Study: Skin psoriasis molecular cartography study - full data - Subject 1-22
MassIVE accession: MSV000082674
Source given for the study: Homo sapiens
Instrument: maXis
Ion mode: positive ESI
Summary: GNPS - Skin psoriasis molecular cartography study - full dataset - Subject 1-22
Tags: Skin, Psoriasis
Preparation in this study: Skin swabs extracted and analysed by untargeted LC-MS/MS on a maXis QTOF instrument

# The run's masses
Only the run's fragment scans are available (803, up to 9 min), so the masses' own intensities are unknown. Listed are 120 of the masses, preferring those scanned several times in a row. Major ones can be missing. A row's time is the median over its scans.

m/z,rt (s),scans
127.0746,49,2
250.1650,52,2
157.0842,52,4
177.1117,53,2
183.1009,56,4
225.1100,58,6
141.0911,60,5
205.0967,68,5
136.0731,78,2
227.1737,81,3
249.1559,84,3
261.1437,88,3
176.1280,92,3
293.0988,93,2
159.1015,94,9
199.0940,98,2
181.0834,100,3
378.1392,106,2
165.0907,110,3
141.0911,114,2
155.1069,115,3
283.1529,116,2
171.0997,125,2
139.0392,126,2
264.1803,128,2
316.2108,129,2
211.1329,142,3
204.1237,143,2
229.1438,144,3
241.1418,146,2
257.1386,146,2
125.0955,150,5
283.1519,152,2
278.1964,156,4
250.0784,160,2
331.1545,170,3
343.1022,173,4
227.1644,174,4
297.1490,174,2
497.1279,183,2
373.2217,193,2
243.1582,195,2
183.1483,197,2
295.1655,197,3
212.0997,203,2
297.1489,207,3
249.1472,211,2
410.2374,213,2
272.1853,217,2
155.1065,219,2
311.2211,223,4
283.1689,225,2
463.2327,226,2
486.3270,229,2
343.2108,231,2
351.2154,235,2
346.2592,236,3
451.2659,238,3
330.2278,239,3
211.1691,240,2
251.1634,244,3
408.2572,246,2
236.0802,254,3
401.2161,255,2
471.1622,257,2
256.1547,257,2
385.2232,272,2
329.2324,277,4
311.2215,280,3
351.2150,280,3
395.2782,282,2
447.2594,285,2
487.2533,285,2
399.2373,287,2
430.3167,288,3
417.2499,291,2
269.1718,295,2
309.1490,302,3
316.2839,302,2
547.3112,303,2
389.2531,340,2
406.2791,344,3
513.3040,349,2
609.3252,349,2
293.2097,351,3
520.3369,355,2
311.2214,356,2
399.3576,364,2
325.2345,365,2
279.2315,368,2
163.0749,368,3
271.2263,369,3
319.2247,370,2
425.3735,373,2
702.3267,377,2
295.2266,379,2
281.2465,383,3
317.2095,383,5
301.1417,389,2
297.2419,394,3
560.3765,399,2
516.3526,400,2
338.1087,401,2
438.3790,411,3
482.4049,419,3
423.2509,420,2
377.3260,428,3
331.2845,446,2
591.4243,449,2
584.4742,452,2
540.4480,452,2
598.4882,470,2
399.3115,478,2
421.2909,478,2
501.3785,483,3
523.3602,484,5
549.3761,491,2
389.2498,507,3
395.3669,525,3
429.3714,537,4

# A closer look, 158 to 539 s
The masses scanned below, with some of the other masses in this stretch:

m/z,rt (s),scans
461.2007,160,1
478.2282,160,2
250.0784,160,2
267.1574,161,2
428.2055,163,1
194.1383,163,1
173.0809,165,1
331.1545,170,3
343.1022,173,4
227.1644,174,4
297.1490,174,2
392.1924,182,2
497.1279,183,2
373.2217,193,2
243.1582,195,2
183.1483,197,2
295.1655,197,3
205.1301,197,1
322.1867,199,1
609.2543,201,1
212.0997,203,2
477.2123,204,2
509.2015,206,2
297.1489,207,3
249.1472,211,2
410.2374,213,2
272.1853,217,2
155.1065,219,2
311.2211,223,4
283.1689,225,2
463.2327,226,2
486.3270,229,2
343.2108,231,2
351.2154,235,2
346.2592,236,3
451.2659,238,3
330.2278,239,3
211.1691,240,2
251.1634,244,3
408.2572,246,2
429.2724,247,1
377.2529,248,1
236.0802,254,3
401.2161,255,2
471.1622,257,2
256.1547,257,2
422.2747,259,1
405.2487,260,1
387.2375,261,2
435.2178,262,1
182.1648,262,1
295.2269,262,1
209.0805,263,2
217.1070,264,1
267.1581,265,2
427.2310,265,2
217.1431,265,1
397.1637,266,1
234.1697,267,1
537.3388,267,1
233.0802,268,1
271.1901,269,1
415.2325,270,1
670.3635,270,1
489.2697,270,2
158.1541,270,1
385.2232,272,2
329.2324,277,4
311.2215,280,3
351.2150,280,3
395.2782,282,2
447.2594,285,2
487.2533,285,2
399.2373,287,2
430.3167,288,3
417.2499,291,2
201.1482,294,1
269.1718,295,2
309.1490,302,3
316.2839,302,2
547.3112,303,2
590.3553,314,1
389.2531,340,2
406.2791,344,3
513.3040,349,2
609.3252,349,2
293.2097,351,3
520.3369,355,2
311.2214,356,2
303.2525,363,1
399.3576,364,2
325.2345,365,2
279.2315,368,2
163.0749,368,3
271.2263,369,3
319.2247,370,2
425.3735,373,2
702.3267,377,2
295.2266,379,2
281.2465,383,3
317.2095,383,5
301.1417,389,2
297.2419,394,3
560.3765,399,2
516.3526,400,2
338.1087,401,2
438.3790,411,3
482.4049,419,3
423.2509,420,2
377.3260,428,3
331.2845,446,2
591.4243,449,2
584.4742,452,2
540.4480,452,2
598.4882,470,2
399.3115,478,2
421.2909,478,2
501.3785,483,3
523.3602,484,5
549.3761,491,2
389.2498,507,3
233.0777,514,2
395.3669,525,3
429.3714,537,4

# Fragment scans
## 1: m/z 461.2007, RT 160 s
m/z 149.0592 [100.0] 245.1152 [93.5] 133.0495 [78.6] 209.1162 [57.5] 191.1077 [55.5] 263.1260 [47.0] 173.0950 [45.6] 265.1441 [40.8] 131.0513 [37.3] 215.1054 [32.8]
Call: Likely CC(CCc1ccc(O)cc1)OC1OC(COC2OCC(O)(CO)C2O)C(O)C(O)C1O or a close isomer (C21H32O11, [M+H]+). Likely class: Fatty Acyls.
Chance of each structure for C21H32O11 [M+H]+: CC(CCc1ccc(O)cc1)OC1OC(COC2OCC(O)(CO)C2O)C(O)C(O)C1O, p=10%; other, p=90%
Peak assignments: 265.1441 C15H21O4+; 263.1260 C15H19O4+; 245.1152 C15H17O3+; 215.1054 C14H15O2+; 209.1162 C12H17O3+; 191.1077 C12H15O2+; 173.0950 C12H13O+; 149.0592 C9H9O2+; 133.0495 C5H9O4+

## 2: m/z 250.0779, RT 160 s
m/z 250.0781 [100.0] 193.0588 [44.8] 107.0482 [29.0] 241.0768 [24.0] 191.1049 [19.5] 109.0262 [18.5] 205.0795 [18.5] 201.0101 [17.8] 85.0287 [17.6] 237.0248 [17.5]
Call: No formula scored well. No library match.

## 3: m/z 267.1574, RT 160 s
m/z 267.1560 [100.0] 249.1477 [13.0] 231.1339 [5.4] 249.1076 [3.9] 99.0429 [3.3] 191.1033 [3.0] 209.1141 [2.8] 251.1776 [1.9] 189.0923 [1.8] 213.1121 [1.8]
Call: Neutral losses: H2O to 249.1477. No formula scored well. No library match.

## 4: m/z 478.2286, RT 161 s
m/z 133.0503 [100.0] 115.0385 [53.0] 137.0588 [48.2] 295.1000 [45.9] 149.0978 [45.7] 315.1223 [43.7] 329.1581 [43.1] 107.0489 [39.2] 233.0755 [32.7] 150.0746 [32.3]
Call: Elutes with scan 1, and the two masses fit one molecule, C21H32O11, as [M+H]+ there and [M+NH4]+ here. Likely CC(CCc1ccc(O)cc1)OC1OC(COC2OCC(O)(CO)C2O)C(O)C(O)C1O or a close isomer (C21H32O11, [M+NH4]+). Likely class: Fatty Acyls.
Chance of each structure for C21H32O11 [M+NH4]+: CC(CCc1ccc(O)cc1)OC1OC(COC2OCC(O)(CO)C2O)C(O)C(O)C1O, p=18%; CC(CCc1ccc(O)cc1)OC1OC(COC2OC(CO)C(O)C2O)C(O)C(O)C1O, p=7%; CC(O)CCc1ccc(OC2OC(COC3OC(CO)C(O)C3O)C(O)C(O)C2O)cc1, p=7%; CC(CCc1ccc(O)cc1)OC1OC(COC2OCC(O)C(O)C2O)C(O)C(O)C1O, p=6%; CC(CCc1cccc(O)c1)OC1OC(COC2OCC(O)(CO)C2O)C(O)C(O)C1O (in silico), p=3%; other, p=59%
Peak assignments: 329.1581 C16H25O7+; 315.1223 C18H19O5+; 295.1000 C11H19O9+; 137.0588 C8H9O2+; 133.0503 C5H9O4+; 115.0385 C5H7O3+; 107.0489 C7H7O+

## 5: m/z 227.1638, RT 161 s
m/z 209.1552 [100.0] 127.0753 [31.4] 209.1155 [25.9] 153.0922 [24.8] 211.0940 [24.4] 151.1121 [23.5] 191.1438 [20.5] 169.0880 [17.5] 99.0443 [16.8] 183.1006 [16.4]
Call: Ion formula C13H23O3+; adduct and structure open.

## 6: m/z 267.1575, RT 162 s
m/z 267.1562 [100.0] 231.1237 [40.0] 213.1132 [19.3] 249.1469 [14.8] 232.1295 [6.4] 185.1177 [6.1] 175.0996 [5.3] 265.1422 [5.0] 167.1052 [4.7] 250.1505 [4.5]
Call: Neutral losses: H2O to 249.1469. No formula scored well. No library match.

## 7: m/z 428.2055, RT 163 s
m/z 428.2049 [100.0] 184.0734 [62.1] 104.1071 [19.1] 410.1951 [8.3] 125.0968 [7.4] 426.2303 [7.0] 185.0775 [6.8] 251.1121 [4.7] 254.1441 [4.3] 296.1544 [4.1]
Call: Likely the lipid LPC 9:1;O2 (C17H34NO9P, [M+H]+). This scan alone may not settle the call.
Peak assignments: 428.2049 C17H35NO9P+ precursor; 410.1951 C17H33NO8P+ (loss of H2O); 184.0734 C5H15NO4P+; 125.0968 C8H13O+; 104.1071 C5H14NO+

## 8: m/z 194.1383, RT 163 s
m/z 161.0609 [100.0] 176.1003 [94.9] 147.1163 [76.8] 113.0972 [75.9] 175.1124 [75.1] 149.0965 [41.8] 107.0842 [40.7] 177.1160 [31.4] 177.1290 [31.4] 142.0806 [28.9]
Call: No formula scored well. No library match.

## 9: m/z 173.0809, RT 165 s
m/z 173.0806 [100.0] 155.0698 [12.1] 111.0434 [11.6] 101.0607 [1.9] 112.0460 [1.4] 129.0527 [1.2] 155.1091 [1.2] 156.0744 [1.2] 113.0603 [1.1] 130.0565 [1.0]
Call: Ion formula C8H13O4+; adduct and structure open. Possibly formed in the source.
Peak assignments: 173.0806 C8H13O4+ precursor; 155.0698 C8H11O3+ (loss of H2O); 113.0603 C6H9O2+ (loss of C2H4O2); 111.0434 C6H7O2+ (loss of C2H6O2); 101.0607 C5H9O2+ (loss of C3H4O2)

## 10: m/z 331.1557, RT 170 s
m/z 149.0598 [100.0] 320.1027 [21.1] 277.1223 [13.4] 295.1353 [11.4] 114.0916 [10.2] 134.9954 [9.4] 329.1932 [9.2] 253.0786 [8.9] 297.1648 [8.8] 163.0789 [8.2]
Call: Tentative composition C19H23O5+. This scan alone may not settle the call.
Peak assignments: 277.1223 C19H17O2+ (loss of 3 H2O); 149.0598 C9H9O2+

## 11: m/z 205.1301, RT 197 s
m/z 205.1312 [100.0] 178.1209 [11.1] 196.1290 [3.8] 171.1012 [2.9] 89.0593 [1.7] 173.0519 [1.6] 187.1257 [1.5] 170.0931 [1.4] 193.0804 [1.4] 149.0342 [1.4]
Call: Ion C10H18N2NaO+, likely [M+Na]+ of C10H18N2O; structure open. This ion alone may not settle the call.
Peak assignments: 205.1312 C10H18N2NaO+ precursor; 178.1209 C9H17NNaO+ (loss of HCN)

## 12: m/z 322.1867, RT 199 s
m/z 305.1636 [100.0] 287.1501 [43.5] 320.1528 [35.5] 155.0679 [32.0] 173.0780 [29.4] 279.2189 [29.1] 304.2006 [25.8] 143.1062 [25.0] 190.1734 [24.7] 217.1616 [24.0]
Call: Neutral losses: H2O + NH3 to 287.1501. No formula scored well. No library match.

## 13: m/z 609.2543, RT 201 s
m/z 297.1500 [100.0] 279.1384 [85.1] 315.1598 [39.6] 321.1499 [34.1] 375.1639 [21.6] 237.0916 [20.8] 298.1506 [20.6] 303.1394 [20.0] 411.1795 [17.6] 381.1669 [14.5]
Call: Ion C30H41O13+, likely [M+H]+ of C30H40O13; structure open.
Peak assignments: 411.1795 C24H27O6+; 381.1669 C23H25O5+; 375.1639 C17H27O9+; 321.1499 C21H21O3+; 315.1598 C19H23O4+; 303.1394 C21H19O2+; 297.1500 C19H21O3+; 279.1384 C19H19O2+; 237.0916 C16H13O2+

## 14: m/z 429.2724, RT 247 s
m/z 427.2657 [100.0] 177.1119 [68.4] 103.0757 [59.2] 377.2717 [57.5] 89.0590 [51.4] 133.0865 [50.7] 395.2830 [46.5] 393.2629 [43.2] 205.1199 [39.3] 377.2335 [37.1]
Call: Neutral losses: H2S to 395.2830. Fragments with one fitting formula: 133.0865 C6H13O3+, 89.0590 C4H9O2+. Possible markers: 133.0865 (polyethylene glycol unit), 89.0590 (polyethylene glycol unit). No formula scored well. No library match.

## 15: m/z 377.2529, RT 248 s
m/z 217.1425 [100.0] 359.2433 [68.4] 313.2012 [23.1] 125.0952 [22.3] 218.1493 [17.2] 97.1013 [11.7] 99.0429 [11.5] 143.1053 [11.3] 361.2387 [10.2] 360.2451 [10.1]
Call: Tentative composition C19H37O7+.
Chance of each structure for C19H36O7 [M+H]+: CC(C)(CCCCOCCCCC(C)(C)C(=O)OCC(O)CO)C(=O)O (in silico), p=9%; CCCC(CCC)(OCC(O)COC(CCC)(CCC)C(=O)O)C(=O)O, p=4%; CCCC(CCC)(OCC(CO)OC(CCC)(CCC)C(=O)O)C(=O)O, p=4%; other, p=83%
Peak assignments: 359.2433 C19H35O6+ (loss of H2O); 313.2012 C17H29O5+; 217.1425 C11H21O4+; 143.1053 C8H15O2+; 125.0952 C8H13O+; 99.0429 C5H7O2+; 97.1013 C7H13+

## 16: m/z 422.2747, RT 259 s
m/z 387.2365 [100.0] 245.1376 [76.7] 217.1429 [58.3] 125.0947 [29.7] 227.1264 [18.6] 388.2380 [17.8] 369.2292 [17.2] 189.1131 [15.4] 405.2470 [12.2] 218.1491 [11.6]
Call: Tentative composition C20H40NO8+.
Peak assignments: 405.2470 C20H37O8+ (loss of NH3); 387.2365 C20H35O7+ (loss of H2O + NH3); 369.2292 C20H33O6+ (loss of 2 H2O + NH3); 245.1376 C12H21O5+; 227.1264 C12H19O4+; 217.1429 C11H21O4+; 189.1131 C9H17O4+

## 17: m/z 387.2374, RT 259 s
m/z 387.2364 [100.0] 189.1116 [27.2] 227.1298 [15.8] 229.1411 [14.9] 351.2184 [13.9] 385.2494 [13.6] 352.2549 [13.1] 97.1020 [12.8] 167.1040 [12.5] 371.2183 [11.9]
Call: Tentative composition C20H35O7+.

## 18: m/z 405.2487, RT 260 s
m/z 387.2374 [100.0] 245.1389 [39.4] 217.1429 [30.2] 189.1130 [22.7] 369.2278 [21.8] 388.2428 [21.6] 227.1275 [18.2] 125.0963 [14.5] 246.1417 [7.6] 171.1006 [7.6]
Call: Tentative composition C20H37O8+.
Peak assignments: 387.2374 C20H35O7+ (loss of H2O); 369.2278 C20H33O6+ (loss of 2 H2O); 245.1389 C12H21O5+; 227.1275 C12H19O4+; 217.1429 C11H21O4+; 189.1130 C9H17O4+; 171.1006 C9H15O3+; 125.0963 C8H13O+

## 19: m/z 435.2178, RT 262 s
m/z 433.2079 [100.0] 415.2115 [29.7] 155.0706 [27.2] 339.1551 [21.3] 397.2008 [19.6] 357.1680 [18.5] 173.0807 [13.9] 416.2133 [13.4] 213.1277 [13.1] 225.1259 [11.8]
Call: Ion formula C24H32FO6+; adduct and structure open.

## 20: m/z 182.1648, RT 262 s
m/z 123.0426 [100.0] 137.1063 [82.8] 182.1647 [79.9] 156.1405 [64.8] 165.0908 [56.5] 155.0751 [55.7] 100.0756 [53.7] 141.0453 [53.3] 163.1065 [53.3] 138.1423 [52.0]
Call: Ion formula C10H20N3+; adduct and structure open. This scan alone may not settle the call. Much of the strong signal is not assigned to this ion.

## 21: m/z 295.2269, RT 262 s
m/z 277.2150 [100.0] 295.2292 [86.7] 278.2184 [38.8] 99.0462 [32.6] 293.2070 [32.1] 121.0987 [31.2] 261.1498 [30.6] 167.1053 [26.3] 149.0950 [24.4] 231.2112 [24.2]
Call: Neutral losses: H2O to 277.2150, CH2O2 + H2O to 231.2112. No formula scored well. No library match.

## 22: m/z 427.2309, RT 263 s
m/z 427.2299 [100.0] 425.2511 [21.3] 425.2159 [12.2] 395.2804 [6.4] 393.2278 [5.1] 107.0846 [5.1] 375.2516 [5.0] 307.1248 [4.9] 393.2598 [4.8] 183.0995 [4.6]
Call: Ion formula C20H36NaO8+; adduct and structure open. This ion alone may not settle the call.

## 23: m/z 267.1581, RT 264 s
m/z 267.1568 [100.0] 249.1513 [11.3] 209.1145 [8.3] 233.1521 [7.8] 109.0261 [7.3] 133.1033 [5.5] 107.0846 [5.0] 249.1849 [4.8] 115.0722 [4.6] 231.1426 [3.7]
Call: Ion C15H23O4+, likely [M+H]+ of C15H22O4; structure open.

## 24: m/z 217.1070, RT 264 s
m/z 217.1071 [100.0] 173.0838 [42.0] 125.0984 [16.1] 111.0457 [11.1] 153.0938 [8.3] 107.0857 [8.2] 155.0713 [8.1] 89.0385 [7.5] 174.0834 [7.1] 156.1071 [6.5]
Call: Ion formula C10H17O5+; adduct and structure open. This scan alone may not settle the call.

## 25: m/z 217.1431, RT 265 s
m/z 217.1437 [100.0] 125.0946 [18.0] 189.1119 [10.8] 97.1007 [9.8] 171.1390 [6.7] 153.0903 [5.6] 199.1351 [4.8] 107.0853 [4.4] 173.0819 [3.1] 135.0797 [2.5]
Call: Ion formula C11H21O4+; adduct and structure open.
Peak assignments: 217.1437 C11H21O4+ precursor; 189.1119 C9H17O4+ (loss of C2H4); 173.0819 C8H13O4+ (loss of C3H8); 171.1390 C10H19O2+ (loss of CH2O2); 153.0903 C9H13O2+; 135.0797 C9H11O+; 107.0853 C8H11+; 97.1007 C7H13+

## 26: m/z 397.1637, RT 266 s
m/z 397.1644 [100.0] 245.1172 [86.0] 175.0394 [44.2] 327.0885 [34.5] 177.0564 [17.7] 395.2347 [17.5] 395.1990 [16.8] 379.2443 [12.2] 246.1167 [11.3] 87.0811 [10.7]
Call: Tentative composition C23H25O6+.
Peak assignments: 397.1644 C23H25O6+ precursor; 327.0885 C18H15O6+ (loss of C5H10); 245.1172 C15H17O3+; 175.0394 C10H7O3+; 87.0811 C5H11O+

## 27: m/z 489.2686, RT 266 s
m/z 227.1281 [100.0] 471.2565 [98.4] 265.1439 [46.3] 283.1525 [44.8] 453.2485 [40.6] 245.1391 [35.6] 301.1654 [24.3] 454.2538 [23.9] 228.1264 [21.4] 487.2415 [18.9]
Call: Tentative composition C24H41O10+.
Peak assignments: 471.2565 C24H39O9+ (loss of H2O); 454.2538 C24H38O8+•; 453.2485 C24H37O8+ (loss of 2 H2O); 301.1654 C15H25O6+; 283.1525 C15H23O5+; 265.1439 C15H21O4+; 245.1391 C12H21O5+; 227.1281 C12H19O4+

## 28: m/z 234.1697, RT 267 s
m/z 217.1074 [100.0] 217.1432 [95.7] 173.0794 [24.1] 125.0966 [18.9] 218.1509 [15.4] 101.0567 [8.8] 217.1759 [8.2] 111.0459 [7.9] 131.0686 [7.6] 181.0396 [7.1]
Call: Tentative composition C11H24NO4+.
Peak assignments: 217.1432 C11H21O4+ (loss of NH3); 125.0966 C8H13O+

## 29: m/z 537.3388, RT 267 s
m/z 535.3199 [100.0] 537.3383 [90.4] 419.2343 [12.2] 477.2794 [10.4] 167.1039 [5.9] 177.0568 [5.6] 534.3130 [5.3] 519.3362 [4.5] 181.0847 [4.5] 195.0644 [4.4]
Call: Tentative composition C28H50NaO8+.

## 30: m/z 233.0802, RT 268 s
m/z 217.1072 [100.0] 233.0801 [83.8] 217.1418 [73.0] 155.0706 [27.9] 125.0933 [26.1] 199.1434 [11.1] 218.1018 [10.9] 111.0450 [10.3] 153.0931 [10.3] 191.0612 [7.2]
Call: Tentative composition C13H13O4+. The call may need more than this one scan. Much of the strong signal is not assigned to this ion.

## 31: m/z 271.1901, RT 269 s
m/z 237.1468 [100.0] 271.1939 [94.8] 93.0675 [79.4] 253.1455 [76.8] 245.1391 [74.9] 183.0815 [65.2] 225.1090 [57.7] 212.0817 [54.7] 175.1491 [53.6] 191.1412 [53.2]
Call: No formula scored well. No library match.

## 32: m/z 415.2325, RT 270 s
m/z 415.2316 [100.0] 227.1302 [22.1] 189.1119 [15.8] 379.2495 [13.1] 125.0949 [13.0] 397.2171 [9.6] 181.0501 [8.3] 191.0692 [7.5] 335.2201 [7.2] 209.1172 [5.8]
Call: Tentative composition C21H35O8+. Possibly formed in the source.

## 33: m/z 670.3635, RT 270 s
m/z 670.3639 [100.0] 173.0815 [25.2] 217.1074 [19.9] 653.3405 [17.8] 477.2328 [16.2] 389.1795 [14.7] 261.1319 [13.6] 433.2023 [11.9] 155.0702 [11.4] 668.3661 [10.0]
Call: Neutral losses: NH3 to 653.3405. Formula candidates: C30H56NO15+ 0.44. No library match.

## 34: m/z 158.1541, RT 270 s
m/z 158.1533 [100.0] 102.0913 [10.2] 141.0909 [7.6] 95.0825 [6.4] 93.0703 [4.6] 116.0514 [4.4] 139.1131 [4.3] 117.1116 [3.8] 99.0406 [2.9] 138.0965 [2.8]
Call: Ion C9H20NO+, likely [M+H]+ of C9H19NO; structure open.

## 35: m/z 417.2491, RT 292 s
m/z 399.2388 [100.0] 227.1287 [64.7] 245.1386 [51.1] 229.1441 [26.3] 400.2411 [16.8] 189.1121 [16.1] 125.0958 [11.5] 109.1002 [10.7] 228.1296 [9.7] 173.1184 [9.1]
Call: Tentative composition C21H37O8+. This ion alone may not settle the call.
Peak assignments: 399.2388 C21H35O7+ (loss of H2O); 245.1386 C12H21O5+; 229.1441 C12H21O4+; 227.1287 C12H19O4+; 189.1121 C9H17O4+; 125.0958 C8H13O+; 109.1002 C8H13+

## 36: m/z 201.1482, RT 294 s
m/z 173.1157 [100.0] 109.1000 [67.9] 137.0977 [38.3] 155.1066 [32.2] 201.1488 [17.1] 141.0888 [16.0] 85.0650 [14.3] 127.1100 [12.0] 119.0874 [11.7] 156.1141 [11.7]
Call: Ion formula C11H21O3+; adduct and structure open.
Chance of each structure for C11H20O3 [M+H]+: ethyl 8-oxononanoate, CCOC(=O)CCCCCCC(C)=O, p=8%; ethyl 3-hexyloxirane-2-carboxylate, CCCCCCC1OC1C(=O)OCC, p=6%; other, p=86%
Peak assignments: 201.1488 C11H21O3+ precursor; 173.1157 C9H17O3+ (loss of C2H4); 155.1066 C9H15O2+ (loss of C2H6O); 109.1000 C8H13+ (loss of C3H8O3); 85.0650 C5H9O+

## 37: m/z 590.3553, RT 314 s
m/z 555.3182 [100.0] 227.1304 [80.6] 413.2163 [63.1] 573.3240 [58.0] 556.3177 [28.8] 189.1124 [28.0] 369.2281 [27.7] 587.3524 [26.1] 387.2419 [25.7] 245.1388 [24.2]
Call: Ion formula C29H52NO11+; adduct and structure open.
Peak assignments: 573.3240 C29H49O11+ (loss of NH3); 555.3182 C29H47O10+ (loss of H2O + NH3); 413.2163 C21H33O8+; 369.2281 C20H33O6+; 245.1388 C12H21O5+; 227.1304 C15H17NO+•; 189.1124 C9H17O4+

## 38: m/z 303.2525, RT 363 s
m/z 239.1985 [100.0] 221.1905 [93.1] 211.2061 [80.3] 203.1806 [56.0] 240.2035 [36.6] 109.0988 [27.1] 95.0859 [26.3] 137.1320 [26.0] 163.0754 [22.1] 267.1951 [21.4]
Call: Ion formula C17H35O4+; adduct and structure open.
Peak assignments: 239.1985 C15H27O2+; 221.1905 C15H25O+; 211.2061 C14H27O+ (loss of C3H8O3); 203.1806 C15H23+; 137.1320 C10H17+; 95.0859 C7H11+

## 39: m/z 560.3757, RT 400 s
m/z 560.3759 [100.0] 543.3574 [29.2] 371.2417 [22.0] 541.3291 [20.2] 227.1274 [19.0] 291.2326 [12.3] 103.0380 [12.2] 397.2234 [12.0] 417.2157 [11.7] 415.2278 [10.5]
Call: Fragments with one fitting formula: 103.0380 C4H7O3+. No formula scored well. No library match.

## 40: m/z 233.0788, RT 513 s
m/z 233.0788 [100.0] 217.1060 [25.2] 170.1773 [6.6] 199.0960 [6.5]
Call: Tentative composition C13H13O4+. Possibly formed in the source.

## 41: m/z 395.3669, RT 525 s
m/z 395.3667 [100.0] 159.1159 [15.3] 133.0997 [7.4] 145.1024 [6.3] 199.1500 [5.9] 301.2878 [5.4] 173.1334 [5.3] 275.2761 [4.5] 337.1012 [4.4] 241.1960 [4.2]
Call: Ion formula C29H47+; adduct and structure open.

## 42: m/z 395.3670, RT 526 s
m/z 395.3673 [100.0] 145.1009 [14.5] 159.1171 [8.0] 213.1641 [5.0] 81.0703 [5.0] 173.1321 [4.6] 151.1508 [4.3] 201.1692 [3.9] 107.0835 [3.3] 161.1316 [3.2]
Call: Tentative composition C29H47+.

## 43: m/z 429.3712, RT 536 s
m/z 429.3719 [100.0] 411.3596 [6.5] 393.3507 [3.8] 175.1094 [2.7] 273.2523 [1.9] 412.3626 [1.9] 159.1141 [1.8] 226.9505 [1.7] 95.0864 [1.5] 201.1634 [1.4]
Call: Ion formula C29H49O2+; adduct and structure open.

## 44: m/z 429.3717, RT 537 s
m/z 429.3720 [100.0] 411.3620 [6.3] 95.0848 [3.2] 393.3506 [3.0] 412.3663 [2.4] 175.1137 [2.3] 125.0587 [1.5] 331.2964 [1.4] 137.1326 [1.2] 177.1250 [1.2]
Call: Ion C29H49O2+, likely [M+H]+ of C29H48O2; structure open. Likely class: Steroids and steroid derivatives.
Chance of each structure for C29H48O2 [M+H]+: 6alpha-hydroxystigmast-4-en-3-one, CCC(CCC(C)C1CCC2C3CC(O)C4=CC(=O)CCC4(C)C3CCC12C)C(C)C, p=18%; 1alpha-Hydroxyvitamin D5, C=C1C(=CC=C2CCCC3(C)C2CCC3C(C)CCC(CC)C(C)C)CC(O)CC1O, p=8%; CCC(CCC(C)C1CCC2C3C(=O)C=C4CC(O)CCC4(C)C3CCC12C)C(C)C, p=5%; CC(C)CCCC(C)C1CCC2C3CC=C4C(C)(C)C(O)CC(=O)C4(C)C3CCC12C, p=4%; other, p=65%
Peak assignments: 429.3720 C29H49O2+ precursor; 411.3620 C29H47O+ (loss of H2O); 393.3506 C29H45+ (loss of 2 H2O); 137.1326 C10H17+; 125.0587 C7H9O2+; 95.0848 C7H11+

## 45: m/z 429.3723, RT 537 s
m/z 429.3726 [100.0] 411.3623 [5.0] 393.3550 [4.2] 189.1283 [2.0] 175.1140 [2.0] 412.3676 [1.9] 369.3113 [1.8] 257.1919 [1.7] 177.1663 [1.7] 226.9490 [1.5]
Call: Ion formula C29H49O2+; adduct and structure open.

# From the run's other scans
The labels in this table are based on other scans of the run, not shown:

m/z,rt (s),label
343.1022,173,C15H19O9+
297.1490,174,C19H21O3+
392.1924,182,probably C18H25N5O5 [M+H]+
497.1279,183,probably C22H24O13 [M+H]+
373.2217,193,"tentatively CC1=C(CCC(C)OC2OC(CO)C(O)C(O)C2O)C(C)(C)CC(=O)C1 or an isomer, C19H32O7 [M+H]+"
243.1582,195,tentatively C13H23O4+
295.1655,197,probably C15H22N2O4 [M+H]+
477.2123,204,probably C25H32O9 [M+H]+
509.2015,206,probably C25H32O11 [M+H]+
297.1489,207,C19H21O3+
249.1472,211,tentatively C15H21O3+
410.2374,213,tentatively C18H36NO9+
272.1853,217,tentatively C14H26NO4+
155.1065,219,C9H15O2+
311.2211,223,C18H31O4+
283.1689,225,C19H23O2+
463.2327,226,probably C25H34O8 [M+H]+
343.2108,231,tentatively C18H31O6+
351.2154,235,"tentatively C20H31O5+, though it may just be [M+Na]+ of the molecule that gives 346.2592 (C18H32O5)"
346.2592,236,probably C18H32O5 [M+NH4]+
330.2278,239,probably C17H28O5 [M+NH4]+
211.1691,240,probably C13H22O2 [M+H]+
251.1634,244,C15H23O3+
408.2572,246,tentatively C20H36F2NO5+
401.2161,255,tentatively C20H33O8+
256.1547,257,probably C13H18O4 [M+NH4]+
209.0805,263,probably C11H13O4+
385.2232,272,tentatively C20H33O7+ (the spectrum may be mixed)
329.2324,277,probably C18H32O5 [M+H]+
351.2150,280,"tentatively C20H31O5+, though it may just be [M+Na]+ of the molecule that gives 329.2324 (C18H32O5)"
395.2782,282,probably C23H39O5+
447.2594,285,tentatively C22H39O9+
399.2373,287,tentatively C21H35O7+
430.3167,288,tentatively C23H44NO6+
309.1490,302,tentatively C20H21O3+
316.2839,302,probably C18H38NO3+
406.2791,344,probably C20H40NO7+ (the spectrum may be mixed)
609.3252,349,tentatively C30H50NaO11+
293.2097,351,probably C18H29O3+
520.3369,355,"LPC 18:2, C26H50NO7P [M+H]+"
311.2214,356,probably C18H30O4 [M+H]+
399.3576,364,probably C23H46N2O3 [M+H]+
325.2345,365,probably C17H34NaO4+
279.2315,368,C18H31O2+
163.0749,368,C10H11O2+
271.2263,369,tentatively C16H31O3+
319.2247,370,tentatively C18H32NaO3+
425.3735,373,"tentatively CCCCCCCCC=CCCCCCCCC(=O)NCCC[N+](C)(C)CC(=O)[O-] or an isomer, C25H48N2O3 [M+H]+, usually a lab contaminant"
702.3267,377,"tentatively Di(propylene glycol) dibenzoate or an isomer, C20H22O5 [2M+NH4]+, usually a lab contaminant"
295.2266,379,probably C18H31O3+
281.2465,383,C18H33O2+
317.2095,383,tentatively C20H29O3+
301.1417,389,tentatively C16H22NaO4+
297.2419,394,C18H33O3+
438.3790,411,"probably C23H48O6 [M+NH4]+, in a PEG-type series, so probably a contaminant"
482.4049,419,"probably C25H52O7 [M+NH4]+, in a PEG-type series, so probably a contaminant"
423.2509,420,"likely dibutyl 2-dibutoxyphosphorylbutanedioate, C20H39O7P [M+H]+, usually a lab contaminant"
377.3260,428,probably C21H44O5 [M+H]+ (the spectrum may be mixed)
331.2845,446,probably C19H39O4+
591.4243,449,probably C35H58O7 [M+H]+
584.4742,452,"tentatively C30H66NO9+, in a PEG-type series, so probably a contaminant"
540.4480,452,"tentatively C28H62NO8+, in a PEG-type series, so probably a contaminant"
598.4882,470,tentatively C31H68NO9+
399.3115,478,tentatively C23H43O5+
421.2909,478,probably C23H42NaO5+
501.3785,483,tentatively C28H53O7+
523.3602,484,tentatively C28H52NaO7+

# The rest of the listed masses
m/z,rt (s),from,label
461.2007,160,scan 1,"likely CC(CCc1ccc(O)cc1)OC1OC(COC2OCC(O)(CO)C2O)C(O)C(O)C1O or an isomer, C21H32O11 [M+H]+"
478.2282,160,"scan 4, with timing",probably [M+NH4]+ of the molecule that gives 461.2007 (C21H32O11)
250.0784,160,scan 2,unassigned
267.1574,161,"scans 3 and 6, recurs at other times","unassigned (perhaps background, or a peak's tail)"
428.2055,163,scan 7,"likely LPC 9:1;O2, C17H34NO9P [M+H]+"
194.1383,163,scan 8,unassigned
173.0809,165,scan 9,C8H13O4+
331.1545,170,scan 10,tentatively C19H23O5+
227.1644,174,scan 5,probably C13H23O3+
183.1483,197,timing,probably [M+H]+ of the molecule that gives 205.1301 (C10H18N2O)
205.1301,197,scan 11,probably C10H18N2O [M+Na]+
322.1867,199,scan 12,unassigned
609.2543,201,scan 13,probably C30H40O13 [M+H]+
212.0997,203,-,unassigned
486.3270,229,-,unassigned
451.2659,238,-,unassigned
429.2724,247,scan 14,unassigned
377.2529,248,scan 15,tentatively C19H37O7+
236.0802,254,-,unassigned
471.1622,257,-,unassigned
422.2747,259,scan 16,tentatively C20H40NO8+
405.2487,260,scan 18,tentatively C20H37O8+
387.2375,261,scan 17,tentatively C20H35O7+
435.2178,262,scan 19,probably C24H32FO6+
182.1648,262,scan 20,probably C10H20N3+ (the spectrum may be mixed)
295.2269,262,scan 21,unassigned
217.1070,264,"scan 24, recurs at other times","probably C10H17O5+ (perhaps background, or a peak's tail)"
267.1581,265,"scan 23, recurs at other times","probably C15H22O4 [M+H]+ (perhaps background, or a peak's tail)"
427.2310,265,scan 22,probably C20H36NaO8+
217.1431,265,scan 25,C11H21O4+
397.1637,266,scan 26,tentatively C23H25O6+
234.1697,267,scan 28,tentatively C11H24NO4+
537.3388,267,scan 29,tentatively C28H50NaO8+
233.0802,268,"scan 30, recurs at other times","tentatively C13H13O4+ (the spectrum may be mixed) (perhaps background, or a peak's tail)"
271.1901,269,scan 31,unassigned
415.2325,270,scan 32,tentatively C21H35O8+
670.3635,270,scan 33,unassigned
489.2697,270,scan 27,tentatively C24H41O10+
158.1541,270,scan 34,probably C9H19NO [M+H]+
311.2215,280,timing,probably [M+H-H2O]+ of the molecule that gives 329.2324 (C18H32O5)
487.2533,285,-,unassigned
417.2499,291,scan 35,tentatively C21H37O8+
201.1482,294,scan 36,C11H21O3+
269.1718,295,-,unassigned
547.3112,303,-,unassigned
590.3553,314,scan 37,C29H52NO11+
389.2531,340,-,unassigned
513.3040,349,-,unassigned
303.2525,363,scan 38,C17H35O4+
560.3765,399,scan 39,unassigned
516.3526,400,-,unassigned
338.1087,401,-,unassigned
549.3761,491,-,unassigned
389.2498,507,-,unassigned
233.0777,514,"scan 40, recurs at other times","tentatively C13H13O4+ (perhaps background, or a peak's tail)"
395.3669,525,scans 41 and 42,probably C29H47+
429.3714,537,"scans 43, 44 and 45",probably C29H48O2 [M+H]+

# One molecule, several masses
- At 160 s, 2 masses probably come from one molecule, likely CC(CCc1ccc(O)cc1)OC1OC(COC2OCC(O)(CO)C2O)C(O)C(O)C1O or an isomer (C21H32O11): 461.2007 [M+H]+ and 478.2282 [M+NH4]+.
- At 197 s, 2 masses probably come from one molecule, C10H18N2O: 205.1301 [M+Na]+ and 183.1483 [M+H]+.
- At 277 s, 2 masses probably come from one molecule, C18H32O5: 329.2324 [M+H]+ and 311.2215 [M+H-H2O]+.